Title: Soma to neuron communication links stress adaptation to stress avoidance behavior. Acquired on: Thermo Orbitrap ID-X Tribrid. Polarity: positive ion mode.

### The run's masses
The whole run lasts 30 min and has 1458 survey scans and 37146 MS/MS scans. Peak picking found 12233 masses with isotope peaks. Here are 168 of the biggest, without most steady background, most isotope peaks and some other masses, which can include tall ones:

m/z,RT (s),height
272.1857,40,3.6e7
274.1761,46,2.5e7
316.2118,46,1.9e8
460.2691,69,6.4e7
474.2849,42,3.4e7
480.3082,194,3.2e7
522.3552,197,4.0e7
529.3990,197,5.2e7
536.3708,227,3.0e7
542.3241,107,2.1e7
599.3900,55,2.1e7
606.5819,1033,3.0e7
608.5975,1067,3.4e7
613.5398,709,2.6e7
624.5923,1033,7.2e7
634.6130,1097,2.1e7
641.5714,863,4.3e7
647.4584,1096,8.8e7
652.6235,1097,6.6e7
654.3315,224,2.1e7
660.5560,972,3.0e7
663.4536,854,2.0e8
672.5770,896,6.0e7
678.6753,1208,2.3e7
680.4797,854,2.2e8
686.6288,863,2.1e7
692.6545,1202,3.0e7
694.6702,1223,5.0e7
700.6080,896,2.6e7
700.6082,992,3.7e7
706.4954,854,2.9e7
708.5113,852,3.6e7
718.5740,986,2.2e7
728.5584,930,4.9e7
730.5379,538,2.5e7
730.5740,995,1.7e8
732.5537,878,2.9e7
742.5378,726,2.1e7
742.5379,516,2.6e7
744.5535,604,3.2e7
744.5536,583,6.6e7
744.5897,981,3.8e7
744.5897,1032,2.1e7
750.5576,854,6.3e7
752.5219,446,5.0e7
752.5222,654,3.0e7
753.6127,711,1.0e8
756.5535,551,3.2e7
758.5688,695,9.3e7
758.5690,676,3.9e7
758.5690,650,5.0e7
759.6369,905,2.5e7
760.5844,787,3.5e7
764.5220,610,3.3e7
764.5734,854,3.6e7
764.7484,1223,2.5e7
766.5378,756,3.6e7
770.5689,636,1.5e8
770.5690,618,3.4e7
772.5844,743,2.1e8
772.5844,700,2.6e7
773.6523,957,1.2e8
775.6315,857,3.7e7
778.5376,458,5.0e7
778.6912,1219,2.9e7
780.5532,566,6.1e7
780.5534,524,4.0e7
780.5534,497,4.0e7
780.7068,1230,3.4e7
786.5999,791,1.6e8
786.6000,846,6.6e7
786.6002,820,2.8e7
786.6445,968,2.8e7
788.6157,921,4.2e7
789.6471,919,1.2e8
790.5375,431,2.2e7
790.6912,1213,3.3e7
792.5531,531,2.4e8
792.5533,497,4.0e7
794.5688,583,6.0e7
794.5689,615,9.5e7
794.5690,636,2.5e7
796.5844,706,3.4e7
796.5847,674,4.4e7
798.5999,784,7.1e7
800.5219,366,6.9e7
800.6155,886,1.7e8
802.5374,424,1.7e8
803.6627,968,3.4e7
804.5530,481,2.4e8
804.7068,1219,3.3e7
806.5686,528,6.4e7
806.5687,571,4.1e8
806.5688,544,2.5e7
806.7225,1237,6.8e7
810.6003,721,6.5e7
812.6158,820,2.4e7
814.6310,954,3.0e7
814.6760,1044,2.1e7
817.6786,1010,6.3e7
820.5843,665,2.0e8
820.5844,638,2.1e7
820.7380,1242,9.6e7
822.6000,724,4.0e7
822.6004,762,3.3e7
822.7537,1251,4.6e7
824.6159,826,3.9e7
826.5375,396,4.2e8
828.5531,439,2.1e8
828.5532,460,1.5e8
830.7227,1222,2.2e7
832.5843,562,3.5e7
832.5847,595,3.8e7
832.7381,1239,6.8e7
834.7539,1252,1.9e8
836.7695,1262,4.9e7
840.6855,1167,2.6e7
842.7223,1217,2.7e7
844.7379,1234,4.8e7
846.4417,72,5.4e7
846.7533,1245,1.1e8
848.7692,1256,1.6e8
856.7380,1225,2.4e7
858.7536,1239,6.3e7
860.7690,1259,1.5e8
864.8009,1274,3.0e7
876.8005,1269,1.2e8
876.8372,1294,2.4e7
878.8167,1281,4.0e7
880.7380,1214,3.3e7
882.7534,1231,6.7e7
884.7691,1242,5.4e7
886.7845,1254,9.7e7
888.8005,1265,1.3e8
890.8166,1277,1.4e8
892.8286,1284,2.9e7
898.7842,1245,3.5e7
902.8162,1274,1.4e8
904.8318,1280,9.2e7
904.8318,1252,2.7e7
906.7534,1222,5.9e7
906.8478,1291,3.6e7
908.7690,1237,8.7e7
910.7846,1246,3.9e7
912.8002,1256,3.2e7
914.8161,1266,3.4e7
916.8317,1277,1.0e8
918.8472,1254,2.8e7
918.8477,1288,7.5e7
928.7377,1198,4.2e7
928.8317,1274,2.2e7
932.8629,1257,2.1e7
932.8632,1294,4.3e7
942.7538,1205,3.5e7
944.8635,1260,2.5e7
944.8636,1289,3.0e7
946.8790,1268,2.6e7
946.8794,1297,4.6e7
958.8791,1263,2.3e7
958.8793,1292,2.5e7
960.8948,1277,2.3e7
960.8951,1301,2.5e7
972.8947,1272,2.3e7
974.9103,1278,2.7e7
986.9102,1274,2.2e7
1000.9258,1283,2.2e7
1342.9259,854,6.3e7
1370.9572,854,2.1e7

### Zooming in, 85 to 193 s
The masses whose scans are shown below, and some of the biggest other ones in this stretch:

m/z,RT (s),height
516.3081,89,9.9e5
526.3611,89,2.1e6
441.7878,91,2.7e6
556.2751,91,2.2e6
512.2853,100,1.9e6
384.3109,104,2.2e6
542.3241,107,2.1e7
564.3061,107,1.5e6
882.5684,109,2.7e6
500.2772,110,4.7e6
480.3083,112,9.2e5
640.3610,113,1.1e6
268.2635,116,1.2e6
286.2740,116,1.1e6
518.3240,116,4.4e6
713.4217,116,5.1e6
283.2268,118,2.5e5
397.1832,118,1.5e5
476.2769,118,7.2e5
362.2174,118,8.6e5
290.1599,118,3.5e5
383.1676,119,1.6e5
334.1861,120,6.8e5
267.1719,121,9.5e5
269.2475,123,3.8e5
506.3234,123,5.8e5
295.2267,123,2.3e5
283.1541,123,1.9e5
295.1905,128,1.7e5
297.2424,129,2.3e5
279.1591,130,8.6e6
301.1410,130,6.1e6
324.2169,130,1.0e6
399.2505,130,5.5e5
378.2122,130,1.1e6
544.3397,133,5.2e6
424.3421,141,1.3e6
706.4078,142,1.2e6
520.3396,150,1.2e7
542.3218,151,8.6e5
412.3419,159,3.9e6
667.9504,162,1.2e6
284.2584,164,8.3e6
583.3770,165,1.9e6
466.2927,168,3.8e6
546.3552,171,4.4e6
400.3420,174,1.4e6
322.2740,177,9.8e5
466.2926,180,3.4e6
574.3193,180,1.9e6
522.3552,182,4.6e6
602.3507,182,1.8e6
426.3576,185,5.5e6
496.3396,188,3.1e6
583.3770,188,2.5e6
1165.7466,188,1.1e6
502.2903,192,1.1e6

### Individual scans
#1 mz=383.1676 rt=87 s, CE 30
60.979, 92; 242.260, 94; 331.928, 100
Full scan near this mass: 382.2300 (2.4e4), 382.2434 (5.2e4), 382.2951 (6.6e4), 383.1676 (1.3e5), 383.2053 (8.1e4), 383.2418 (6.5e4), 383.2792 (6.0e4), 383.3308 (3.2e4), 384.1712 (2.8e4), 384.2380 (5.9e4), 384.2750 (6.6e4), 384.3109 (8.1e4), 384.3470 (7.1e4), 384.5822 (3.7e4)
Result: Ion formula probably C17H28NaO8+. Another ion of the same compound would help confirm this. Some main peaks are unassigned, so the spectrum may be mixed. The spectrum may be mixed.

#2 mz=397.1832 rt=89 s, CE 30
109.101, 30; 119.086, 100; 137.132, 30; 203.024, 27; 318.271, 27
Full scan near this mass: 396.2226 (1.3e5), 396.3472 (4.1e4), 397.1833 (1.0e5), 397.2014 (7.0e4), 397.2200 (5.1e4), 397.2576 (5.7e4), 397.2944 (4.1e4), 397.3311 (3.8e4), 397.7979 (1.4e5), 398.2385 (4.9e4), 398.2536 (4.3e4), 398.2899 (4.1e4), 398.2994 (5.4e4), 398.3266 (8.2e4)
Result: Ion formula probably C18H30NaO8+. Another ion of the same compound would help confirm this. The spectrum may be mixed.

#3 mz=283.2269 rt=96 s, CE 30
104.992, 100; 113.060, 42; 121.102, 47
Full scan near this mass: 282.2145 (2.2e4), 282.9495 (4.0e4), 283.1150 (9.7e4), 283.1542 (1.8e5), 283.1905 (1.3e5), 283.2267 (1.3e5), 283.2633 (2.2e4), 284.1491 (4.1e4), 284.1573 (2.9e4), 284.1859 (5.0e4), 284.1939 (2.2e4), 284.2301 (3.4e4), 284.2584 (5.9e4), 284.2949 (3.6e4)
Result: Ion formula probably C17H31O3+. This scan alone may not settle the call. The spectrum may be mixed.

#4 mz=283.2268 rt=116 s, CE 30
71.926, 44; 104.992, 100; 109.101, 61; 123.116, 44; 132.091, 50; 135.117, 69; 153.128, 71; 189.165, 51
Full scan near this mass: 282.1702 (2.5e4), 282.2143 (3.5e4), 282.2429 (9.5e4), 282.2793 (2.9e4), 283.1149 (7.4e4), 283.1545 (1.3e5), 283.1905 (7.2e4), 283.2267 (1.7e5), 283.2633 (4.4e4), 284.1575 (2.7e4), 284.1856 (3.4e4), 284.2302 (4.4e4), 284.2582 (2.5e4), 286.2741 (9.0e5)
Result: The ion is C17H31O3+. This scan alone may not settle the call. The spectrum may be mixed.

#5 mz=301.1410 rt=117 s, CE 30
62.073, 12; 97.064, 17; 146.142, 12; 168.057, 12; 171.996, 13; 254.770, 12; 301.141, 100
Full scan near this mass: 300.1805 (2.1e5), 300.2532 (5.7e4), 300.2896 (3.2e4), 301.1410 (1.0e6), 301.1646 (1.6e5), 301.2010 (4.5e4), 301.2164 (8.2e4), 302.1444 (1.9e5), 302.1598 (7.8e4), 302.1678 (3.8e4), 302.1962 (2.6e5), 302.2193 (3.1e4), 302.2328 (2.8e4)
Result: Ion formula probably C16H22NaO4+. This scan alone may not settle the call.

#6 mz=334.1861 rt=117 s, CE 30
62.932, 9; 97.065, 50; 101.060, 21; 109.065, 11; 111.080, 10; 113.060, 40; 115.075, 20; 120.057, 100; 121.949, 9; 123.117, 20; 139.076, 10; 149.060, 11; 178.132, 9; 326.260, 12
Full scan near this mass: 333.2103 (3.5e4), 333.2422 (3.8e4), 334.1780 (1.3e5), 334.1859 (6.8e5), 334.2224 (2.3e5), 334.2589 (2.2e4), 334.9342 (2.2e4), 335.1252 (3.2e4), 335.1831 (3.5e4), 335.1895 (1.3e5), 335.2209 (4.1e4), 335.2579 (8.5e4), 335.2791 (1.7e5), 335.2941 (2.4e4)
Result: Ion C15H28NO7+, likely [M+NH4]+ of C15H24O7; structure open. This scan alone may not settle the call.

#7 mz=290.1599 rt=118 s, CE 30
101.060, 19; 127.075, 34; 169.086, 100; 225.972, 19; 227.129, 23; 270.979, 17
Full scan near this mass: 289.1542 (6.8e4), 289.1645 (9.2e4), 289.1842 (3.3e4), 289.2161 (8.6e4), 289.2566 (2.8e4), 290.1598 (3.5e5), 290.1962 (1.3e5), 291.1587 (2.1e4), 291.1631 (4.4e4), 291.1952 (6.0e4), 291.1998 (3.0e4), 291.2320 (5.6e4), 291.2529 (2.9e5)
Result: Fragments: 169.086 C9H13O3+, 127.075 C7H11O2+, 101.060 C5H9O2+. The ion is C13H24NO6+.

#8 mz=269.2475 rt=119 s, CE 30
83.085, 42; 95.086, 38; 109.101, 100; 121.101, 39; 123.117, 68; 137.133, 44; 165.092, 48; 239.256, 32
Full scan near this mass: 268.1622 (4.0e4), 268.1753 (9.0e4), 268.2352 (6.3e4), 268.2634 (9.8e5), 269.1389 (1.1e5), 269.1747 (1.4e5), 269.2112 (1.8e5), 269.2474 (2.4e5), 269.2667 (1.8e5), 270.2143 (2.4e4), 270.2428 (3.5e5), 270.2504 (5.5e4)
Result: The ion is C17H33O2+.

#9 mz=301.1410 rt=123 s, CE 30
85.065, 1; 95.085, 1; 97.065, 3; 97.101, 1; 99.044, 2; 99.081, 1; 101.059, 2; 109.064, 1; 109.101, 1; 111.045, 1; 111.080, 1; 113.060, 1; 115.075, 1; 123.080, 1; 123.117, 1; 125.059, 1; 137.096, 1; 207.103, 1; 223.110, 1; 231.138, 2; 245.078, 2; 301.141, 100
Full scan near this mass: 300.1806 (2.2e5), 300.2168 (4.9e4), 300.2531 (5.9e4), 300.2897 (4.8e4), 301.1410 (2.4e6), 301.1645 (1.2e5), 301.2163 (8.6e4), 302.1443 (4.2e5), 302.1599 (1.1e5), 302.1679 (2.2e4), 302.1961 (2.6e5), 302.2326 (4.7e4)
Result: Ion C16H22NaO4+, likely [M+Na]+ of C16H22O4; structure open.

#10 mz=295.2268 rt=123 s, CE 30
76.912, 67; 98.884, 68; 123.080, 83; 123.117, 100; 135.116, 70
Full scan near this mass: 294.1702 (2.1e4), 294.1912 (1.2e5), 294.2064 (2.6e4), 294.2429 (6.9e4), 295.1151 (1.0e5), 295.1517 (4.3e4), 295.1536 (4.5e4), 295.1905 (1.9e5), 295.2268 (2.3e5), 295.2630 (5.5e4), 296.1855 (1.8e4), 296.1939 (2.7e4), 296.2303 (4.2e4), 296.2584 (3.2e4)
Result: The ion is C18H31O3+.

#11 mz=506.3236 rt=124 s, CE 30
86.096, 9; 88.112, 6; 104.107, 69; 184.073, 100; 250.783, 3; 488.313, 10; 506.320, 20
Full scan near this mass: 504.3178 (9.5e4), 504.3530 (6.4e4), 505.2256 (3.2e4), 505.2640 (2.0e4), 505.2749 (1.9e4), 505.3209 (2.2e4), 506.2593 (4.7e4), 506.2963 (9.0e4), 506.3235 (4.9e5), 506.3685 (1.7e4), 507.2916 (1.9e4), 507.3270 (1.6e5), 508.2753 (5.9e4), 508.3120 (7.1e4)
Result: Lipid: LPC 17:2 (C25H48NO7P, [M+H]+).

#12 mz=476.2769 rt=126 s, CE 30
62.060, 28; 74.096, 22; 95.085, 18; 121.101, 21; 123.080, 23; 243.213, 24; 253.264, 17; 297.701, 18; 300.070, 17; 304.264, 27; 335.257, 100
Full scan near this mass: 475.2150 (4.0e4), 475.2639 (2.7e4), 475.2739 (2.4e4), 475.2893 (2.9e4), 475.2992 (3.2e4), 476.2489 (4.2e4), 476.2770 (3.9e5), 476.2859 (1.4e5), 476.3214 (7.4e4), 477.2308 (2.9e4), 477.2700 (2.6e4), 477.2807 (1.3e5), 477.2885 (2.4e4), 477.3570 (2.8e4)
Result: LPE 18:3, C23H42NO7P, [M+H]+; lysophosphatidylethanolamine by its class-specific fragments.

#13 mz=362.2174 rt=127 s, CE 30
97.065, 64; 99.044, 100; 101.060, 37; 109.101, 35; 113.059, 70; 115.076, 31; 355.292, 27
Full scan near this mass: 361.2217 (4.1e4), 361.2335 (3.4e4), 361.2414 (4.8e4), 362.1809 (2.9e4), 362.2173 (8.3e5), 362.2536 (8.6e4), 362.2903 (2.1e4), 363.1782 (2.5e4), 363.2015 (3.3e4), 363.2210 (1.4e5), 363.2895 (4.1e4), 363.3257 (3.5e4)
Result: Assigned product ions: 113.059 C6H9O2+, 99.044 C5H7O2+, 97.065 C6H9O+. The ion is C17H32NO7+.

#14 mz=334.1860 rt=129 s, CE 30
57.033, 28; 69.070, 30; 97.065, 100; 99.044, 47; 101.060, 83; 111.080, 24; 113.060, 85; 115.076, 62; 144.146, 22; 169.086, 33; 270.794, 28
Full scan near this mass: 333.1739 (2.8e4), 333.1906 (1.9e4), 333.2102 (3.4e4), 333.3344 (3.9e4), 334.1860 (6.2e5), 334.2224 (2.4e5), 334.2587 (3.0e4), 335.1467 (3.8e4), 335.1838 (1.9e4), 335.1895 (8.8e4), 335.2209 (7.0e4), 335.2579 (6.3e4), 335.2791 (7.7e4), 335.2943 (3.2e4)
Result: The ion is C15H28NO7+.

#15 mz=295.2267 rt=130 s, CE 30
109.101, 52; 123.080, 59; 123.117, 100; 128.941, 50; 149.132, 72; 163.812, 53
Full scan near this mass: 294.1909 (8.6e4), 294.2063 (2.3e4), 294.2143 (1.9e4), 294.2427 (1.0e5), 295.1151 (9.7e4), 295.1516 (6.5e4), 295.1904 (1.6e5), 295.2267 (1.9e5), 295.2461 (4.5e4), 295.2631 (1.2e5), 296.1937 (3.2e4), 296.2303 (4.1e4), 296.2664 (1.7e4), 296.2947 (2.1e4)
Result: The ion is C18H31O3+.

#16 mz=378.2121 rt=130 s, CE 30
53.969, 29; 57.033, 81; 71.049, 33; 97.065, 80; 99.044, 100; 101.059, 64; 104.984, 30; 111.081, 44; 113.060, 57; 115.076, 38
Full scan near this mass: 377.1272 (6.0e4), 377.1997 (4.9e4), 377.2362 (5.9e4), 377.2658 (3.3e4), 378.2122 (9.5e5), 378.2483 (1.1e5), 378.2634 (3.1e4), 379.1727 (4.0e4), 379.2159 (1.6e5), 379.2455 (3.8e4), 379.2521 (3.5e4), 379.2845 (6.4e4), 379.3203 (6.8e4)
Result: Ion C17H32NO8+, likely [M+NH4]+ of C17H28O8; structure open.
Ranked candidates for C17H28O8 [M+NH4]+:
C(OCC(COCC1CO1)(COCC1CO1)COCC1CO1)C1CO1 (0.29)
CCC(=O)OCC(COC(=O)CC)(COC(=O)CC)COC(=O)CC (0.05)
other (0.66)

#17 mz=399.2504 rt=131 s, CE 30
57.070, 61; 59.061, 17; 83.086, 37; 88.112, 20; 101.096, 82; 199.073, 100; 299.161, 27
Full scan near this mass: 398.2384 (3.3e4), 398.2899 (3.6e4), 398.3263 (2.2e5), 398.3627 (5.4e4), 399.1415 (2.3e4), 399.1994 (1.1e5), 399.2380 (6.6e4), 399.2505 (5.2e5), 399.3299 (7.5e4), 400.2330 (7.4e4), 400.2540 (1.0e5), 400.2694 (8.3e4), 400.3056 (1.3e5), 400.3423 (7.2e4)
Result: Tri(butoxyethyl)phosphate, CCCCOCCOP(=O)(OCCOCCCC)OCCOCCCC; C18H39O7P, [M+H]+. No standard was run. Likely class: Organic phosphoric acids and derivatives.
Ranked candidates for C18H39O7P [M+H]+:
Tri(butoxyethyl)phosphate, CCCCOCCOP(=O)(OCCOCCCC)OCCOCCCC (0.93)
other (0.07)

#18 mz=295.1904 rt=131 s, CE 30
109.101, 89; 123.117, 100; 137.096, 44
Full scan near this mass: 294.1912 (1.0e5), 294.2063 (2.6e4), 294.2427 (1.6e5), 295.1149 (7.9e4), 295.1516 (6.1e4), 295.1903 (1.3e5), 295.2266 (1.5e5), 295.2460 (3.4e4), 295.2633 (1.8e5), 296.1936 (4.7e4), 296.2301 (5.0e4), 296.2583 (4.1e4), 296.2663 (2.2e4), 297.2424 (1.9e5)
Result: Peaks explained: 137.096 C9H13O+, 123.117 C9H15+, 109.101 C8H13+. The ion is C17H27O4+.

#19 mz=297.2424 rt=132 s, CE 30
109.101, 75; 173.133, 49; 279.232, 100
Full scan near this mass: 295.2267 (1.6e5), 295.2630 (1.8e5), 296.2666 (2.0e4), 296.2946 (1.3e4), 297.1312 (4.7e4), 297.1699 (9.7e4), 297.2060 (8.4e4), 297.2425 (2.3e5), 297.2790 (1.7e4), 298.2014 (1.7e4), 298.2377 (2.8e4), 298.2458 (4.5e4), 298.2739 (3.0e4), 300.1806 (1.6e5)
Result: The ion is C18H33O3+.

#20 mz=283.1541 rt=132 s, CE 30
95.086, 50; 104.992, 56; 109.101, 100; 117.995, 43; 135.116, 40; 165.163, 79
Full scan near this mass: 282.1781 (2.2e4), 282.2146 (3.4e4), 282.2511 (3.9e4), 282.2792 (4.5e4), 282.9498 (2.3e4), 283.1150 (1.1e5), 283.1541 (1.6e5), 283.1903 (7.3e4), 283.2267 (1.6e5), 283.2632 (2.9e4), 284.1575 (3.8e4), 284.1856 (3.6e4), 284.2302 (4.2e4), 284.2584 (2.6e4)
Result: The ion is C15H23O5+.

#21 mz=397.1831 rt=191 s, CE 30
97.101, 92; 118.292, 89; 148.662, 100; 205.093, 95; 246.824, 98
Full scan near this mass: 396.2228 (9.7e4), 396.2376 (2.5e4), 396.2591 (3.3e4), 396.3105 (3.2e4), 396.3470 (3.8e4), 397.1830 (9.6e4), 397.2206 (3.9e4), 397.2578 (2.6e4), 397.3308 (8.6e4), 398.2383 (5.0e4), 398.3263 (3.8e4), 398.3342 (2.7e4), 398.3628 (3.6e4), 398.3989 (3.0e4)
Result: Ion formula probably C18H30NaO8+. Another ion of the same compound would help confirm this. Some main peaks are unassigned, so the spectrum may be mixed. The spectrum may be mixed.

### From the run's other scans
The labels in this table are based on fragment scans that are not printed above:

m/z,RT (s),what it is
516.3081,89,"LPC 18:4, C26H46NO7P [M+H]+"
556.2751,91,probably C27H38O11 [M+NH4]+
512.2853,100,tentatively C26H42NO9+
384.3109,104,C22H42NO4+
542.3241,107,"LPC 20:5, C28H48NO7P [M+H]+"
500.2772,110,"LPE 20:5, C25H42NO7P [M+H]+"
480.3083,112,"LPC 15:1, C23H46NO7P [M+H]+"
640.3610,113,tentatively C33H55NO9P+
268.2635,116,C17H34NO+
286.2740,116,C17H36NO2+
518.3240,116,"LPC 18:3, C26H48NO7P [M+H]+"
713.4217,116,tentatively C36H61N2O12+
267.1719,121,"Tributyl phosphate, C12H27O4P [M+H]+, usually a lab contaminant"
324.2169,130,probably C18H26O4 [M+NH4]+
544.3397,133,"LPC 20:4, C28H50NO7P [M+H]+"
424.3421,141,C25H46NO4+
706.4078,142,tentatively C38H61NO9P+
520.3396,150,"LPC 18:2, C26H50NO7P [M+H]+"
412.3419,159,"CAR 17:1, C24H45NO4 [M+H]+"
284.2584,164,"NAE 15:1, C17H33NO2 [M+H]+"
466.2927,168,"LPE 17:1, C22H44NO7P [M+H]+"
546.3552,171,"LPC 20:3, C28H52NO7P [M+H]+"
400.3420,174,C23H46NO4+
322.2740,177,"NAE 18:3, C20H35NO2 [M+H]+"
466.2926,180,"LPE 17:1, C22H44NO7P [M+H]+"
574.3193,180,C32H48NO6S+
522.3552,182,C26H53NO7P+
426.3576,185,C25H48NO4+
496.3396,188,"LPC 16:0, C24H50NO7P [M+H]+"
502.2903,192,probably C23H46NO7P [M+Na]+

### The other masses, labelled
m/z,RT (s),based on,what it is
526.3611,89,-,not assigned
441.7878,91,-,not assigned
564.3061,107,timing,probably [M+Na]+ of the molecule that gives 542.3241 (LPC 20:5)
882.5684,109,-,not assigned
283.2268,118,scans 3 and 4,tentatively C17H31O3+ (the spectrum may be mixed)
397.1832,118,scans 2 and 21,tentatively C18H30NaO8+ (the spectrum may be mixed)
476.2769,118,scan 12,"LPE 18:3, C23H42NO7P [M+H]+"
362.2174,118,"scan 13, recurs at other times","C17H32NO7+ (perhaps background, or a peak's tail)"
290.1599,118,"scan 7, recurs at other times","C13H24NO6+ (perhaps background, or a peak's tail)"
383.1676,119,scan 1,tentatively C17H28NaO8+ (the spectrum may be mixed)
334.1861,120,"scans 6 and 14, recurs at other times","probably C15H24O7 [M+NH4]+ (perhaps background, or a peak's tail)"
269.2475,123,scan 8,C17H33O2+
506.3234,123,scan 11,"LPC 17:2, C25H48NO7P [M+H]+"
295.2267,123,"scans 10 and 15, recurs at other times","C18H31O3+ (perhaps background, or a peak's tail)"
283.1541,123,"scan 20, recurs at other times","C15H23O5+ (perhaps background, or a peak's tail)"
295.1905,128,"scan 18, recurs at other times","C17H27O4+ (perhaps background, or a peak's tail)"
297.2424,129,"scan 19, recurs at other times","C18H33O3+ (perhaps background, or a peak's tail)"
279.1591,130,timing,probably [M+H]+ of the molecule that gives 301.1410 (C16H22O4)
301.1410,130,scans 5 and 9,probably C16H22O4 [M+Na]+
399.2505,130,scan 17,"Tri(butoxyethyl)phosphate, C18H39O7P [M+H]+, usually a lab contaminant"
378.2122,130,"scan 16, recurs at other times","probably C17H28O8 [M+NH4]+ (perhaps background, or a peak's tail)"
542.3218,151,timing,probably [M+Na]+ of the molecule that gives 520.3396 (LPC 18:2)
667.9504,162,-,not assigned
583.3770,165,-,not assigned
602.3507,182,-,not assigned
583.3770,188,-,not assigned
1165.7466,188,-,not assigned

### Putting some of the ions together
- At 107 s, 2 masses probably come from one molecule, LPC 20:5 (C28H48NO7P): 542.3241 [M+H]+ and 564.3061 [M+Na]+.
- At 130 s, 2 masses probably come from one molecule, C16H22O4: 301.1410 [M+Na]+ and 279.1591 [M+H]+.
- At 150 s, 2 masses probably come from one molecule, LPC 18:2 (C26H50NO7P): 520.3396 [M+H]+ and 542.3218 [M+Na]+.